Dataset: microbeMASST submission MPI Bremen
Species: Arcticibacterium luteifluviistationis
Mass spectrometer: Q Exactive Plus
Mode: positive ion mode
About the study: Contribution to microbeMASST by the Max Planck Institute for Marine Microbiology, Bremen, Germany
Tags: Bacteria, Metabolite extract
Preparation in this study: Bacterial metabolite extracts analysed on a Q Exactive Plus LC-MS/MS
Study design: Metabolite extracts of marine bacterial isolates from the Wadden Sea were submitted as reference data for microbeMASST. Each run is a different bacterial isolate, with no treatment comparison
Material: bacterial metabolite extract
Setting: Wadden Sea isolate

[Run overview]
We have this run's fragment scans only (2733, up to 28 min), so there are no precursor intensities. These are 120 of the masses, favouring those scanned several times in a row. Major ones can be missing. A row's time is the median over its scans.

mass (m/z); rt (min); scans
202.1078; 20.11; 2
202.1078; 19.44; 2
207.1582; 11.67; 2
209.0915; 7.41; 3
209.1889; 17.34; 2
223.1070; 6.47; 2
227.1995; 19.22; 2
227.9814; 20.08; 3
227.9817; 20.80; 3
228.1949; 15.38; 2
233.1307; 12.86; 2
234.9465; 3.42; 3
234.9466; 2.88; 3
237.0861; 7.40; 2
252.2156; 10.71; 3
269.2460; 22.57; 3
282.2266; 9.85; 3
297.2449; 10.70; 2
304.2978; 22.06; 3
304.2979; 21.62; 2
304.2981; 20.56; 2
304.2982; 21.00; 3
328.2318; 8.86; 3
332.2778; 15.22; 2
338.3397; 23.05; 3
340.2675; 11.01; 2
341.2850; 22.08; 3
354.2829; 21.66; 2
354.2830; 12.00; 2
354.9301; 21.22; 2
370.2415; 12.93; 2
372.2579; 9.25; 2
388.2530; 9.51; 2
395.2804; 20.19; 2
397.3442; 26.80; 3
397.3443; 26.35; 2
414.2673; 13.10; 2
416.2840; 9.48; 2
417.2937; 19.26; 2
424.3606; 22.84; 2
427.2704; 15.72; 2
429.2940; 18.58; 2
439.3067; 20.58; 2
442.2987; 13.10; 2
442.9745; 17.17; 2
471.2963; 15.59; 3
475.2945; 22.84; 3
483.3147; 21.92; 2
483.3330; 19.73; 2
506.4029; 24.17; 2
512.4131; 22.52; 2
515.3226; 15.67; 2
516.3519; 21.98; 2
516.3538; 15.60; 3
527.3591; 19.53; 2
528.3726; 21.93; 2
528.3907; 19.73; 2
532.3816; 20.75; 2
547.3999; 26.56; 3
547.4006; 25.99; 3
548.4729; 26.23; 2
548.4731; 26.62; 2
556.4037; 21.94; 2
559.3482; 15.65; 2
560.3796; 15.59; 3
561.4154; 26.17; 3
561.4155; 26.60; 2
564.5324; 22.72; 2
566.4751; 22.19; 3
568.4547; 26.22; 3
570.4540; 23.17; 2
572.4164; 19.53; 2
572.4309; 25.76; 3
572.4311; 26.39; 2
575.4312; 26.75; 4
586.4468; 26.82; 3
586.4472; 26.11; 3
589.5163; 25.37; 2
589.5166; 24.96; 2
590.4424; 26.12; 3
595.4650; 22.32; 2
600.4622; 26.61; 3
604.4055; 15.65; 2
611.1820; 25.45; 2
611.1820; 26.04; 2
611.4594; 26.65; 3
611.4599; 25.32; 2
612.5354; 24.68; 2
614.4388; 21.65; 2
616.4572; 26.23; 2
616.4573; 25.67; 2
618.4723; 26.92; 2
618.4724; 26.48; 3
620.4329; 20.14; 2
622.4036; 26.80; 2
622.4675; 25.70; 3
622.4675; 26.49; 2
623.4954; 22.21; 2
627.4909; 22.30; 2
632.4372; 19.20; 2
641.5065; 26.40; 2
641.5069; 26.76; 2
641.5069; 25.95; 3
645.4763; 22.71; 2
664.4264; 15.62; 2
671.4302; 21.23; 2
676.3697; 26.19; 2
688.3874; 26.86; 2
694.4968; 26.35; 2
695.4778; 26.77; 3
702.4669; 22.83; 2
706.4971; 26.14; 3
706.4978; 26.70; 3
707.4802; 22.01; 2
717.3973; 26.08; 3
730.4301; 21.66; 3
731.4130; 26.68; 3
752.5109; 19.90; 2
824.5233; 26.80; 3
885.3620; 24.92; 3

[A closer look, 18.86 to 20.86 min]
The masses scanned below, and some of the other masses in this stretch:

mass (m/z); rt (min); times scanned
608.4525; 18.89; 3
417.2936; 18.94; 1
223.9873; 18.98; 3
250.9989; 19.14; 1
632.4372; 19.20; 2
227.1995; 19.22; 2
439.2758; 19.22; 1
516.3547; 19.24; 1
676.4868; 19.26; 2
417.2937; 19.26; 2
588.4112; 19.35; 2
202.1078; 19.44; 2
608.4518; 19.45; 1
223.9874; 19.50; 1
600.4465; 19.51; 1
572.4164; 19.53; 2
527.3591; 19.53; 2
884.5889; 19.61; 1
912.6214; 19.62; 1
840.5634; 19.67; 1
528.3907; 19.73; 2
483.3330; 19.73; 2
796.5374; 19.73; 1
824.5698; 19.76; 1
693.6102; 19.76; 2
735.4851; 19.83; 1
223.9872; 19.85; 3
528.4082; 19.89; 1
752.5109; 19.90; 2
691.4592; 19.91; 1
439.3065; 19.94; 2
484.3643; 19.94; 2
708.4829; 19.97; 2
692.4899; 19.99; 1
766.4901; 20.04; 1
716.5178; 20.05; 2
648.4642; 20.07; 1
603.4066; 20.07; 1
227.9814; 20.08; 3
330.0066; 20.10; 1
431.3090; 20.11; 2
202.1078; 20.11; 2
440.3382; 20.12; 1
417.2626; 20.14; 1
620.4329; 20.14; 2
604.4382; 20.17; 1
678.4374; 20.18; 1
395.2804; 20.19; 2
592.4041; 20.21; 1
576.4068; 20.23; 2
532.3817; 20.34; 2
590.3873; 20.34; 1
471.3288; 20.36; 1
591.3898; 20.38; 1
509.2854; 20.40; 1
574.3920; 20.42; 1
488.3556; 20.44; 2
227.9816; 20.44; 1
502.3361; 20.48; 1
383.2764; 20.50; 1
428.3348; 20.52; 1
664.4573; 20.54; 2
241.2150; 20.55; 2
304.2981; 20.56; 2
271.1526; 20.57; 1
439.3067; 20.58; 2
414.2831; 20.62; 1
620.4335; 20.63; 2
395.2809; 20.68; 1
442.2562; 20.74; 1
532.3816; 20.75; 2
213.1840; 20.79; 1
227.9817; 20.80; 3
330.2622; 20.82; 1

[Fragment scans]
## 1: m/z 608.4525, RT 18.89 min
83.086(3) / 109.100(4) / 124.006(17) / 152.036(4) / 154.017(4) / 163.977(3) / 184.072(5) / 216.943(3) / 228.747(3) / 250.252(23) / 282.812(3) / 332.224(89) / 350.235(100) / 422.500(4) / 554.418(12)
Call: Likely formula C32H65NO7S ([M+H]+, ion C32H66NO7S+). Estimated probability 0.89.
Fragment ions:
- 124.006 C2H6NO3S+
- 154.017 C3H8NO4S+
- 250.252 C17H32N+
- 332.224 C17H34NO3S+
- 350.235 C17H36NO4S+
Chance of each structure for C32H65NO7S [M+H]+:
- RIF-1, CC(C)CCCCCCCCCCC(O)C(=O)NC(CS(=O)(=O)O)C(O)CC(O)CCCCCCCCCC(C)C (0.55)
- something else (0.45)

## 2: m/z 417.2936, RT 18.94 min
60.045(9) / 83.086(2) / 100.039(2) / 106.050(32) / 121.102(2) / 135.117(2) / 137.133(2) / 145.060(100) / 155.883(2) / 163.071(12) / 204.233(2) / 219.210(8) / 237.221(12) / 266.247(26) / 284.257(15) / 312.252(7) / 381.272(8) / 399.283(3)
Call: Likely formula C21H40N2O6 ([M+H]+, ion C21H41N2O6+). Estimated probability 0.96.
Fragment ions:
- 60.045 C2H6NO+
- 106.050 C3H8NO3+
- 145.060 C5H9N2O3+
- 163.071 C5H11N2O4+
- 219.210 C16H27+
- 237.221 C16H29O+
- 266.247 C17H32NO+
- 312.252 C18H34NO3+
Chance of each structure for C21H40N2O6 [M+H]+:
- CCCCCCCCCCCCCC(O)CC(=O)NCC(=O)NC(CO)C(=O)O (in silico) (0.15)
- CC(C)CCCCCCCCCCC(O)CC(=O)NCC(=O)NC(CO)C(=O)O (in silico) (0.06)
- something else (0.79)

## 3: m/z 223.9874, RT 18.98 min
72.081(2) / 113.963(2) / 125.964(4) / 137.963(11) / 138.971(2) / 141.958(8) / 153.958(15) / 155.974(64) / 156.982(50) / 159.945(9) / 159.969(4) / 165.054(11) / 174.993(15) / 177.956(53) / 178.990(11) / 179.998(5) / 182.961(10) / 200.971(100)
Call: Reads as inorganic or metal-containing ion. Estimated probability 0.80.

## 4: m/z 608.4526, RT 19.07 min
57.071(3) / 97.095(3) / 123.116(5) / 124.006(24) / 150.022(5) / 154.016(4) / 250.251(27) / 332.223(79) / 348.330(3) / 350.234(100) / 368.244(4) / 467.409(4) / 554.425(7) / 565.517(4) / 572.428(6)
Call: Likely formula C32H65NO7S ([M+H]+, ion C32H66NO7S+). Estimated probability 0.89.
Fragment ions:
- 123.116 C9H15+
- 124.006 C2H6NO3S+
- 150.022 C4H8NO3S+
- 350.234 C17H36NO4S+
- 368.244 C17H38NO5S+
- 554.425 C32H60NO4S+
Chance of each structure for C32H65NO7S [M+H]+:
- RIF-1, CC(C)CCCCCCCCCCC(O)C(=O)NC(CS(=O)(=O)O)C(O)CC(O)CCCCCCCCCC(C)C (0.55)
- something else (0.45)

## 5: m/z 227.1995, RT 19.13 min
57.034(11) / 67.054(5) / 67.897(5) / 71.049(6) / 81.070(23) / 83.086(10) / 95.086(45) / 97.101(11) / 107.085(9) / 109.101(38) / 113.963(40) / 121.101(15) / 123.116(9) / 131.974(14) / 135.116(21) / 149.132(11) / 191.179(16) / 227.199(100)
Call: Likely formula C14H26O2 ([M+H]+, ion C14H27O2+). Estimated probability 0.87.
Fragment ions:
- 57.034 C3H5O+
- 67.054 C5H7+
- 71.049 C4H7O+
- 81.070 C6H9+
- 83.086 C6H11+
- 95.086 C7H11+
- 97.101 C7H13+
- 107.085 C8H11+
- 109.101 C8H13+
- 121.101 C9H13+
- 123.116 C9H15+
- 149.132 C11H17+
- 191.179 C14H23+
- 227.199 C14H27O2+ precursor
Chance of each structure for C14H26O2 [M+H]+:
- oxacyclopentadecan-8-one, O=C1CCCCCCCOCCCCCC1 (0.06)
- 14-hydroxytetradec-9-en-2-one, CC(=O)CCCCCCC=CCCCCO (0.05)
- tetradeca-5,9-diene-1,14-diol, OCCCCC=CCCC=CCCCCO (0.04)
- something else (0.85)

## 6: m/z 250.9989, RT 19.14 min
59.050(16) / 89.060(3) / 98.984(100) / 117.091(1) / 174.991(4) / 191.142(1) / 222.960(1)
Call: Reads as inorganic or metal-containing ion. Estimated probability 0.80.

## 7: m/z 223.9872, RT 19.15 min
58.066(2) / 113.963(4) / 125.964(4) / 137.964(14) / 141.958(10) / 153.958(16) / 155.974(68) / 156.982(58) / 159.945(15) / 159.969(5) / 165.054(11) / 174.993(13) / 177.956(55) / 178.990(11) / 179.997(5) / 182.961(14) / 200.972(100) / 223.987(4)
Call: Reads as inorganic or metal-containing ion. Estimated probability 0.80.

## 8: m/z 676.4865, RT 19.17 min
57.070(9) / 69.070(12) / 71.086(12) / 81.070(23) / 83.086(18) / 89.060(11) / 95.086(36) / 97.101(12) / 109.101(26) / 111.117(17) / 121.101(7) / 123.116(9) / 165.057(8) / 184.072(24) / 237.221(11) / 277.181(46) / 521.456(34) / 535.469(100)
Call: Composition C36H71NO8P+; not identified further. Estimated probability 0.95.
Fragment ions:
- 57.070 C4H9+
- 69.070 C5H9+
- 71.086 C5H11+
- 81.070 C6H9+
- 83.086 C6H11+
- 95.086 C7H11+
- 97.101 C7H13+
- 109.101 C8H13+
- 111.117 C8H15+
- 121.101 C9H13+
- 123.116 C9H15+
- 184.072 C5H15NO4P+
- 237.221 C16H29O+
- 277.181 C20H23N+•
- 521.456 C33H61O4+

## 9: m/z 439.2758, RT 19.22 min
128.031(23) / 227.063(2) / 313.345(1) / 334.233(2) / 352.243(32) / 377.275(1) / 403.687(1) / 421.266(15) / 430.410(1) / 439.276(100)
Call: Likely formula C21H40N2O6 ([M+Na]+, ion C21H40N2NaO6+). Estimated probability 0.99.
Fragment ions:
- 128.031 C3H7NNaO3+
- 227.063 C7H12N2NaO5+
- 421.266 C21H38N2NaO5+
- 439.276 C21H40N2NaO6+ precursor
Chance of each structure for C21H40N2O6 [M+Na]+:
- CCCCCCCCCCCCCC(O)CC(=O)NCC(=O)NC(CO)C(=O)O (in silico) (0.07)
- CC(C)CCCCCCCCCCC(O)CC(=O)NCC(=O)NC(CO)C(=O)O (in silico) (0.05)
- something else (0.88)

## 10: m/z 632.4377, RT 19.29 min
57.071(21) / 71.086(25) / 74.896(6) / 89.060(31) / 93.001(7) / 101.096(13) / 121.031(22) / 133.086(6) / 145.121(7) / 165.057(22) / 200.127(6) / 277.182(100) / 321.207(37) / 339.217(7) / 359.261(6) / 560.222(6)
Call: Ion formula probably C30H66NO10S+. Estimated probability 0.83.
Fragment ions:
- 57.071 C4H9+
- 71.086 C5H11+
- 89.060 C4H9O2+
- 93.001 C2H5O2S+
- 101.096 C6H13O+
- 121.031 C4H9O2S+
- 133.086 C6H13O3+
- 145.121 C8H17O2+
- 200.127 C10H18NO3+
- 277.182 C14H29O3S+
- 339.217 C19H31O5+

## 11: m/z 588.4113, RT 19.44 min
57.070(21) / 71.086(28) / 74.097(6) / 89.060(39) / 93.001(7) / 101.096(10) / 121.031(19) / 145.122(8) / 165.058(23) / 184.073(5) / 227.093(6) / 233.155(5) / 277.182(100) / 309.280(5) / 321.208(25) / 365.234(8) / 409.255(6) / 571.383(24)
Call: Likely formula C28H58O9S ([M+NH4]+, ion C28H62NO9S+). Estimated probability 0.73.
Fragment ions:
- 57.070 C4H9+
- 71.086 C5H11+
- 89.060 C4H9O2+
- 93.001 C2H5O2S+
- 101.096 C6H13O+
- 121.031 C4H9O2S+
- 145.122 C8H17O2+
- 165.058 C6H13O3S+
- 277.182 C14H29O3S+
- 309.280 C20H37O2+
Chance of each structure for C28H58O9S [M+NH4]+:
- CCCCCCCCCCS(=O)(=O)CCOCCOCCOCCOCCOCCOCCOCCCC (in silico) (0.09)
- CCCCCCCCCCCCS(=O)(=O)OCCOCCOCCOCCOCCOCCOCCCC (in silico) (0.06)
- something else (0.85)

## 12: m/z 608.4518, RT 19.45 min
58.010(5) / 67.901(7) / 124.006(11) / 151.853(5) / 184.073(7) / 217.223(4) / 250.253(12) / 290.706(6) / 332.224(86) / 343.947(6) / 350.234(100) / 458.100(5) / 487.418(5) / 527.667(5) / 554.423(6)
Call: Likely formula C32H65NO7S ([M+H]+, ion C32H66NO7S+). Estimated probability 0.87.
Fragment ions:
- 124.006 C2H6NO3S+
- 250.253 C17H32N+
- 332.224 C17H34NO3S+
- 350.234 C17H36NO4S+
- 487.418 C29H59O3S+
- 554.423 C32H60NO4S+
Chance of each structure for C32H65NO7S [M+H]+:
- RIF-1, CC(C)CCCCCCCCCCC(O)C(=O)NC(CS(=O)(=O)O)C(O)CC(O)CCCCCCCCCC(C)C (0.54)
- something else (0.46)

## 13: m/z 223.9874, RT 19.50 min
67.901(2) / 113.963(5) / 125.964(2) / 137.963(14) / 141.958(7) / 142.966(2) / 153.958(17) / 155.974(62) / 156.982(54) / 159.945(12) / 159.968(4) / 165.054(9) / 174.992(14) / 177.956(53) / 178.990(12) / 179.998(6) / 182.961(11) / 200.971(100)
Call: Reads as inorganic or metal-containing ion. Estimated probability 0.80.

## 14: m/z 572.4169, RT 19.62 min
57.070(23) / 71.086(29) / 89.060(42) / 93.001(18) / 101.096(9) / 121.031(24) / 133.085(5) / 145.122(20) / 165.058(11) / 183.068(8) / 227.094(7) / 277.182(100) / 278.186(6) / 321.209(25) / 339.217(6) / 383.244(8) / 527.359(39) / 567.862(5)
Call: Small ions: 101.096 C6H13O+, 89.060 C4H9O2+, 71.086 C5H11+, 57.070 C4H9+. Possible markers: 89.060 (polyethylene glycol unit).

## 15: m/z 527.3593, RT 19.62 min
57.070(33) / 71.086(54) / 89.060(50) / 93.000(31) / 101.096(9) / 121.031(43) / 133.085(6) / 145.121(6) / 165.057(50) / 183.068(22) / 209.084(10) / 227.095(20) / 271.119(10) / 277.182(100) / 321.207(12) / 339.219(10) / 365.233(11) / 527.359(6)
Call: Ion formula probably C26H55O8S+. Another ion of the same compound would help confirm this. Estimated probability 0.60.
Fragment ions:
- 57.070 C4H9+
- 71.086 C5H11+
- 89.060 C4H9O2+
- 93.000 C2H5O2S+
- 101.096 C6H13O+
- 121.031 C4H9O2S+
- 133.085 C6H13O3+
- 145.121 C8H17O2+
- 165.057 C6H13O3S+
- 183.068 C6H15O4S+
- 209.084 C8H17O4S+
- 227.095 C8H19O5S+
- 339.219 C16H35O5S+
- 527.359 C26H55O8S+ precursor

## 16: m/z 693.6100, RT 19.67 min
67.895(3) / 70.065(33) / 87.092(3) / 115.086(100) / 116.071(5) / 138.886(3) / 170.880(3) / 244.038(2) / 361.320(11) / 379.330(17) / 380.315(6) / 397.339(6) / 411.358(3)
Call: Likely formula C42H80N2O5 ([M+H]+, ion C42H81N2O5+). Estimated probability 0.97. Class: Carboxylic acids and derivatives.
Fragment ions:
- 70.065 C4H8N+
- 115.086 C5H11N2O+
- 116.071 C5H10NO2+
- 361.320 C23H41N2O+
- 379.330 C23H43N2O2+
- 380.315 C23H42NO3+
Chance of each structure for C42H80N2O5 [M+H]+:
- CCCCCCCCCCCCCCCC(CC(=O)NC(CCCN)C(=O)O)OC(=O)CCCCCCCCCC1CC1CCCCCC (0.24)
- CCCCCCCCCC=CCCCCCCCC(=O)OC(CCCCCCCCC)CCCCCCCC(=O)NC(CCCN)C(=O)O (0.03)
- CCCCCCCCC=CCCCCCCCCC(=O)OC(CCCCCCCCCCCCCCC)CC(=O)NC(CCCN)C(=O)O (in silico) (0.03)
- something else (0.70)

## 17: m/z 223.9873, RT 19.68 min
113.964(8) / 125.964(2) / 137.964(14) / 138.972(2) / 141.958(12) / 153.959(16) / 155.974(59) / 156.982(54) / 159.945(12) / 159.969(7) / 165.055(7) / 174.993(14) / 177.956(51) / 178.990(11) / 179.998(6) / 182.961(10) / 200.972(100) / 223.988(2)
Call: Reads as inorganic or metal-containing ion. Estimated probability 0.80.

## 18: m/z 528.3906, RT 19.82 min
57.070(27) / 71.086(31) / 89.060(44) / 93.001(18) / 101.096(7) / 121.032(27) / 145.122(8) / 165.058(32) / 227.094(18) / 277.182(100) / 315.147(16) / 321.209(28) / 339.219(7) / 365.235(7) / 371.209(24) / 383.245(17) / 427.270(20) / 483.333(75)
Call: Small ions: 145.122 C8H17O2+, 101.096 C6H13O+, 89.060 C4H9O2+, 71.086 C5H11+, 57.070 C4H9+. Possible markers: 89.060 (polyethylene glycol unit).

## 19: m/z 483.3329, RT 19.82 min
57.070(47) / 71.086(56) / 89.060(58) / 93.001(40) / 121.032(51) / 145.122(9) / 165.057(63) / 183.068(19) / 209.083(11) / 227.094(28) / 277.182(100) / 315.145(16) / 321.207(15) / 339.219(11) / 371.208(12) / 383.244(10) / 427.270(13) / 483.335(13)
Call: Small ions: 145.122 C8H17O2+, 89.060 C4H9O2+, 71.086 C5H11+, 57.070 C4H9+. Possible markers: 89.060 (polyethylene glycol unit).

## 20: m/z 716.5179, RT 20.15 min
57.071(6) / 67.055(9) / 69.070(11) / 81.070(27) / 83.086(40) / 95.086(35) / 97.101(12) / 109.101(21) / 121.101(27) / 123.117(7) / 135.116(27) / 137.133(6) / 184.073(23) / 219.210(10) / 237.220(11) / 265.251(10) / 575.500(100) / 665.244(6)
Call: Composition C39H75NO8P+; not identified further. Estimated probability 1.00.
Fragment ions:
- 57.071 C4H9+
- 67.055 C5H7+
- 69.070 C5H9+
- 81.070 C6H9+
- 83.086 C6H11+
- 95.086 C7H11+
- 97.101 C7H13+
- 109.101 C8H13+
- 121.101 C9H13+
- 123.117 C9H15+
- 135.116 C10H15+
- 137.133 C10H17+
- 184.073 C5H15NO4P+
- 219.210 C16H27+
- 265.251 C18H33O+

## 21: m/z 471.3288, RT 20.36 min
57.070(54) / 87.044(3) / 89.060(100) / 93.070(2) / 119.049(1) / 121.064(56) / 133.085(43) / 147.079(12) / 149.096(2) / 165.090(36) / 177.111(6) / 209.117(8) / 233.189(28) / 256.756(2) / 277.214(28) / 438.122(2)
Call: [M+H]+ of C26H46O7, probably CC(C)(C)CC(C)(C)c1ccc(OCCOCCOCCOCCOCCOCCO)cc1. Estimated probability 0.77.
Fragment ions:
- 57.070 C4H9+
- 121.064 C8H9O+
- 147.079 C10H11O+
- 165.090 C10H13O2+
- 209.117 C12H17O3+
- 233.189 C16H25O+
Chance of each structure for C26H46O7 [M+H]+:
- CC(C)(C)CC(C)(C)c1ccc(OCCOCCOCCOCCOCCOCCO)cc1 (0.77)
- something else (0.23)

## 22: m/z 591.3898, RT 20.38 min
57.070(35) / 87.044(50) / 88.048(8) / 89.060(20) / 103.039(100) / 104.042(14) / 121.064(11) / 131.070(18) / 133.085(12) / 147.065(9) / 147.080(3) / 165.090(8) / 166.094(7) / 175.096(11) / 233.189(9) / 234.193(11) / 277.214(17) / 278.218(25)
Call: Small ions: 133.085 C6H13O3+, 131.070 C6H11O3+, 121.064 C8H9O+, 103.039 C4H7O3+, 89.060 C4H9O2+, 87.044 C4H7O2+, 57.070 C4H9+. Possible markers: 89.060 (polyethylene glycol unit).

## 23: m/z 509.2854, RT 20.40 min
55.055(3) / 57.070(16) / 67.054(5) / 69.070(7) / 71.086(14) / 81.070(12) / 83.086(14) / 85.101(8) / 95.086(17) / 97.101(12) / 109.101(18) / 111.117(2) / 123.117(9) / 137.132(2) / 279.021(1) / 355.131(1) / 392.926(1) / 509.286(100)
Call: Comes out with scan 21, and together they fit one molecule, C26H46O7, as [M+H]+ there and [M+K]+ here. Tentatively CC(C)(C)CC(C)(C)c1ccc(OCCOCCOCCOCCOCCOCCO)cc1 (C26H46O7, [M+K]+). Another ion of the same compound would help confirm this. Estimated probability 0.64.
Fragment ions:
- 55.055 C4H7+
- 57.070 C4H9+
- 67.054 C5H7+
- 69.070 C5H9+
- 71.086 C5H11+
- 81.070 C6H9+
- 83.086 C6H11+
- 85.101 C6H13+
- 95.086 C7H11+
- 97.101 C7H13+
- 109.101 C8H13+
- 111.117 C8H15+
- 123.117 C9H15+
- 137.132 C10H17+
- 509.286 C26H46KO7+ precursor

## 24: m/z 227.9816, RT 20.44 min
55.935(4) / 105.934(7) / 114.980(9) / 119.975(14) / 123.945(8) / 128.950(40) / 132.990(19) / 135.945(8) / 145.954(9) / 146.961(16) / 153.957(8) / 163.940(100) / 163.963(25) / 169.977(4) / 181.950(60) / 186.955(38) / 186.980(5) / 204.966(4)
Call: Reads as inorganic or metal-containing ion. Estimated probability 0.80.

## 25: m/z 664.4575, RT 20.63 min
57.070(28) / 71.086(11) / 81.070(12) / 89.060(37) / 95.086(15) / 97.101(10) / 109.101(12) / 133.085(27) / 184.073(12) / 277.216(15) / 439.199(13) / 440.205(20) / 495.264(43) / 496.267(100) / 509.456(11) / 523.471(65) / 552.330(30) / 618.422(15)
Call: Likely formula C34H62O11 ([M+NH4]+, ion C34H66NO11+). A better scan would help confirm this. Estimated probability 0.72.
Fragment ions:
- 57.070 C4H9+
- 71.086 C5H11+
- 81.070 C6H9+
- 89.060 C4H9O2+
- 95.086 C7H11+
- 97.101 C7H13+
- 109.101 C8H13+
- 133.085 C6H13O3+
- 277.216 C18H29O2+
- 509.456 C32H61O4+
- 523.471 C33H63O4+
- 618.422 C32H60NO10+
Chance of each structure for C34H62O11 [M+NH4]+:
- Oxtoxynol-10, CC(C)(C)CC(C)(C)c1ccc(OCCOCCOCCOCCOCCOCCOCCOCCOCCOCCO)cc1 (0.39)
- something else (0.61)

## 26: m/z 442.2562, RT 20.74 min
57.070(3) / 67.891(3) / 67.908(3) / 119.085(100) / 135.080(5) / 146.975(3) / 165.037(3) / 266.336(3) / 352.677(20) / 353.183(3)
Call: Tentative formulas, best first: C26H36NO5+, score 0.58. Under C26H36NO5+: assigned ions: 135.080 C9H11O+, 119.085 C9H11+.

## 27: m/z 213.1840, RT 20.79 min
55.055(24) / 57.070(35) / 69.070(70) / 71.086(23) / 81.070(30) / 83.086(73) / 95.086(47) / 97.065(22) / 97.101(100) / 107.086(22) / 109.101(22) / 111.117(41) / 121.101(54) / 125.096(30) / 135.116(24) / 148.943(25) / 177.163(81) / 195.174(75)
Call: Tentatively delta-Tridecalactone, CCCCCCCCC1CCCC(=O)O1 or a related isomer (C13H24O2, [M+H]+). Estimated probability 0.56.
Fragment ions:
- 55.055 C4H7+
- 57.070 C4H9+
- 69.070 C5H9+
- 71.086 C5H11+
- 81.070 C6H9+
- 83.086 C6H11+
- 95.086 C7H11+
- 97.065 C6H9O+
- 97.101 C7H13+
- 107.086 C8H11+
- 109.101 C8H13+
- 111.117 C8H15+
- 125.096 C8H13O+
- 135.116 C10H15+
- 177.163 C13H21+
- 195.174 C13H23O+

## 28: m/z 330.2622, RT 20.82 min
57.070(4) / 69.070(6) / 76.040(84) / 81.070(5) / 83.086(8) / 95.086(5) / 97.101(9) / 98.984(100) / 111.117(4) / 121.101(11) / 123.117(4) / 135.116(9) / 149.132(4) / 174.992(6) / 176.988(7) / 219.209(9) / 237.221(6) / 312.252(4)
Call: Tentatively 3-hydroxyhexadecanoyl glycine, CCCCCCCCCCCCCC(O)CC(=O)NCC(=O)O or a related isomer (C18H35NO4, [M+H]+). Much of the strong signal is not assigned to this ion.

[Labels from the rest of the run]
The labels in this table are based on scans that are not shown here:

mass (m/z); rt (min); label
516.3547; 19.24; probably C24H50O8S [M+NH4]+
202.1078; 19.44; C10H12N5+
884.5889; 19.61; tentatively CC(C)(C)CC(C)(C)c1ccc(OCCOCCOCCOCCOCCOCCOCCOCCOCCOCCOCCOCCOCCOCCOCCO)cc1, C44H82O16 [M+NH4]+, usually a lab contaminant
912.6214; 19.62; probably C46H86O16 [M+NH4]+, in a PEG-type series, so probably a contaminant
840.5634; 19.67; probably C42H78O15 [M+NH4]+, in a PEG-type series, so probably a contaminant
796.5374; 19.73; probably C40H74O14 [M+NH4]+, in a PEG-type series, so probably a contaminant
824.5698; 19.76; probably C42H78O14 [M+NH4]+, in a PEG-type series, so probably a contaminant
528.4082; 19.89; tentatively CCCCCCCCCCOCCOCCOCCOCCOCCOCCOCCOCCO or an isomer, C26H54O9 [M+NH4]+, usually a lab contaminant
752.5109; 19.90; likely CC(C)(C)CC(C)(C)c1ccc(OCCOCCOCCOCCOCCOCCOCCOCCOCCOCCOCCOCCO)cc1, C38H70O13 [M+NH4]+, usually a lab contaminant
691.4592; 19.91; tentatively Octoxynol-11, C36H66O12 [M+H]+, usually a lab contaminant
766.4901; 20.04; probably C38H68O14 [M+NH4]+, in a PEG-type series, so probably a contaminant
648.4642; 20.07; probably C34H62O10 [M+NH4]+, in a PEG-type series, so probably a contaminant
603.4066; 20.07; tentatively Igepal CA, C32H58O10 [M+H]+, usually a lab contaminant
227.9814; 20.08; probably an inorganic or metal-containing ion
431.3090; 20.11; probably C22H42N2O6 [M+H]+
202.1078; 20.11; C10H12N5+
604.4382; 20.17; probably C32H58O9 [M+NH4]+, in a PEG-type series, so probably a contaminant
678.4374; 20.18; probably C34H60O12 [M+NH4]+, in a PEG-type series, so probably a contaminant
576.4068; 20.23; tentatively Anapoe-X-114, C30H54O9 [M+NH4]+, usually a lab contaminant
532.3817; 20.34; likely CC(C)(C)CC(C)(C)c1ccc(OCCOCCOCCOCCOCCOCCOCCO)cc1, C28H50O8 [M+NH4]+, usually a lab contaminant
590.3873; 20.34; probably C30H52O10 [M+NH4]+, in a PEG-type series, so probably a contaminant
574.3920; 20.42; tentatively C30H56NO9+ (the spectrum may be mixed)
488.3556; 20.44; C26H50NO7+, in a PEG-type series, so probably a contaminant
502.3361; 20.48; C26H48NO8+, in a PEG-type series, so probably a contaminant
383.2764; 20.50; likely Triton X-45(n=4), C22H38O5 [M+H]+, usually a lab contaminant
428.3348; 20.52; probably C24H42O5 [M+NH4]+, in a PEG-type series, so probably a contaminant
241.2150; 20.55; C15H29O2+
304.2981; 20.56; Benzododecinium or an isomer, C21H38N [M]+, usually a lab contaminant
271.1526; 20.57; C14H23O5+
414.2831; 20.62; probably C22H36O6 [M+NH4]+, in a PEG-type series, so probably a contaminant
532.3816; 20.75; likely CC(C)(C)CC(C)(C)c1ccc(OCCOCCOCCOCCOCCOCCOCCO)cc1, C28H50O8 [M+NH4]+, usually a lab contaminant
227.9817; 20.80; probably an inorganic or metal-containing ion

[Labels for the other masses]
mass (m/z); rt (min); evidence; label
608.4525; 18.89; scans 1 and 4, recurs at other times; probably C32H65NO7S [M+H]+ (perhaps background, or a peak's tail)
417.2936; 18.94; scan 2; probably C21H40N2O6 [M+H]+
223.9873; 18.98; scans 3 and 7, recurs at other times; probably an inorganic or metal-containing ion (perhaps background, or a peak's tail)
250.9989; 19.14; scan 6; probably an inorganic or metal-containing ion
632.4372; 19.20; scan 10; tentatively C30H66NO10S+, in a PEG-type series, so probably a contaminant
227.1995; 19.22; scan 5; probably C14H26O2 [M+H]+
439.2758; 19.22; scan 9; probably C21H40N2O6 [M+Na]+
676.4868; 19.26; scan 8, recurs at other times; C36H71NO8P+ (perhaps background, or a peak's tail)
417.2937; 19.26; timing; probably [M+H]+ of the molecule that gives 439.2758 (C21H40N2O6)
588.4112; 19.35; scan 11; probably C28H58O9S [M+NH4]+, in a PEG-type series, so probably a contaminant
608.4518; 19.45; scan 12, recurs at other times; probably C32H65NO7S [M+H]+ (perhaps background, or a peak's tail)
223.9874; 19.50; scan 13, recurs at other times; probably an inorganic or metal-containing ion (perhaps background, or a peak's tail)
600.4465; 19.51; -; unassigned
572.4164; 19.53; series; likely a PEG-type polymer or detergent, in a series 44.026 Da apart in neutral mass
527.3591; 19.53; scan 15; tentatively C26H55O8S+, in a PEG-type series, so probably a contaminant
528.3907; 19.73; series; likely a PEG-type polymer or detergent, in a series 44.026 Da apart in neutral mass
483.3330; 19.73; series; likely a PEG-type polymer or detergent, in a series 44.026 Da apart in neutral mass
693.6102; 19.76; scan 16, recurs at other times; probably C42H80N2O5 [M+H]+ (perhaps background, or a peak's tail)
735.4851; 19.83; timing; probably [M+H]+ of the molecule that gives 752.5109 (C38H70O13), usually a lab contaminant
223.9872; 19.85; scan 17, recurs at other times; probably an inorganic or metal-containing ion (perhaps background, or a peak's tail)
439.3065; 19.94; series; likely a PEG-type polymer or detergent, in a series 44.026 Da apart in neutral mass
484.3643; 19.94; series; likely a PEG-type polymer or detergent, in a series 44.026 Da apart in neutral mass
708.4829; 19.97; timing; probably [M+NH4]+ of the molecule that gives 691.4592 (tentatively Octoxynol-11), usually a lab contaminant
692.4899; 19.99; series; likely a PEG-type polymer or detergent, in a series 44.026 Da apart in neutral mass
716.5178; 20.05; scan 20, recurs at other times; C39H75NO8P+ (perhaps background, or a peak's tail)
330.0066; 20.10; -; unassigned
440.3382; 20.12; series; likely a PEG-type polymer or detergent, in a series 44.026 Da apart in neutral mass
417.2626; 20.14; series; likely a PEG-type polymer or detergent, in a series 44.026 Da apart in neutral mass
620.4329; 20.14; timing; probably [M+NH4]+ of the molecule that gives 603.4066 (tentatively Igepal CA), usually a lab contaminant
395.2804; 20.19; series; likely a PEG-type polymer or detergent, in a series 44.026 Da apart in neutral mass
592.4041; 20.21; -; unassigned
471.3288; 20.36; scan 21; likely CC(C)(C)CC(C)(C)c1ccc(OCCOCCOCCOCCOCCOCCO)cc1, C26H46O7 [M+H]+, usually a lab contaminant
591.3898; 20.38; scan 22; unassigned
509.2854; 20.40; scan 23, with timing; probably [M+K]+ of the molecule that gives 471.3288 (C26H46O7), usually a lab contaminant
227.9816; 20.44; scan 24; probably an inorganic or metal-containing ion
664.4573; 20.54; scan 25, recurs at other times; probably C34H62O11 [M+NH4]+ (perhaps background, or a peak's tail)
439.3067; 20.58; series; likely a PEG-type polymer or detergent, in a series 44.026 Da apart in neutral mass
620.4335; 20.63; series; likely a PEG-type polymer or detergent, in a series 44.026 Da apart in neutral mass
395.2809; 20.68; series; likely a PEG-type polymer or detergent, in a series 44.026 Da apart in neutral mass
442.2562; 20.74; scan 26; unassigned
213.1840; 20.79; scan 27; tentatively delta-Tridecalactone or an isomer, C13H24O2 [M+H]+
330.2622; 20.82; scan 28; tentatively 3-hydroxyhexadecanoyl glycine or an isomer, C18H35NO4 [M+H]+ (the spectrum may be mixed)

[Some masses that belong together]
- At 19.22 min, 2 masses probably come from one molecule, C21H40N2O6: 439.2758 [M+Na]+ and 417.2937 [M+H]+.
- At 19.90 min, 2 masses probably come from one molecule, likely CC(C)(C)CC(C)(C)c1ccc(OCCOCCOCCOCCOCCOCCOCCOCCOCCOCCOCCOCCO)cc1 (C38H70O13), usually a lab contaminant: 752.5109 [M+NH4]+ and 735.4851 [M+H]+.
- At 19.91 min, 2 masses probably come from one molecule, tentatively Octoxynol-11 (C36H66O12), usually a lab contaminant: 691.4592 [M+H]+ and 708.4829 [M+NH4]+.
- At 20.07 min, 2 masses probably come from one molecule, tentatively Igepal CA (C32H58O10), usually a lab contaminant: 603.4066 [M+H]+ and 620.4329 [M+NH4]+.
- At 20.36 min, 2 masses probably come from one molecule, likely CC(C)(C)CC(C)(C)c1ccc(OCCOCCOCCOCCOCCOCCO)cc1 (C26H46O7), usually a lab contaminant: 471.3288 [M+H]+ and 509.2854 [M+K]+.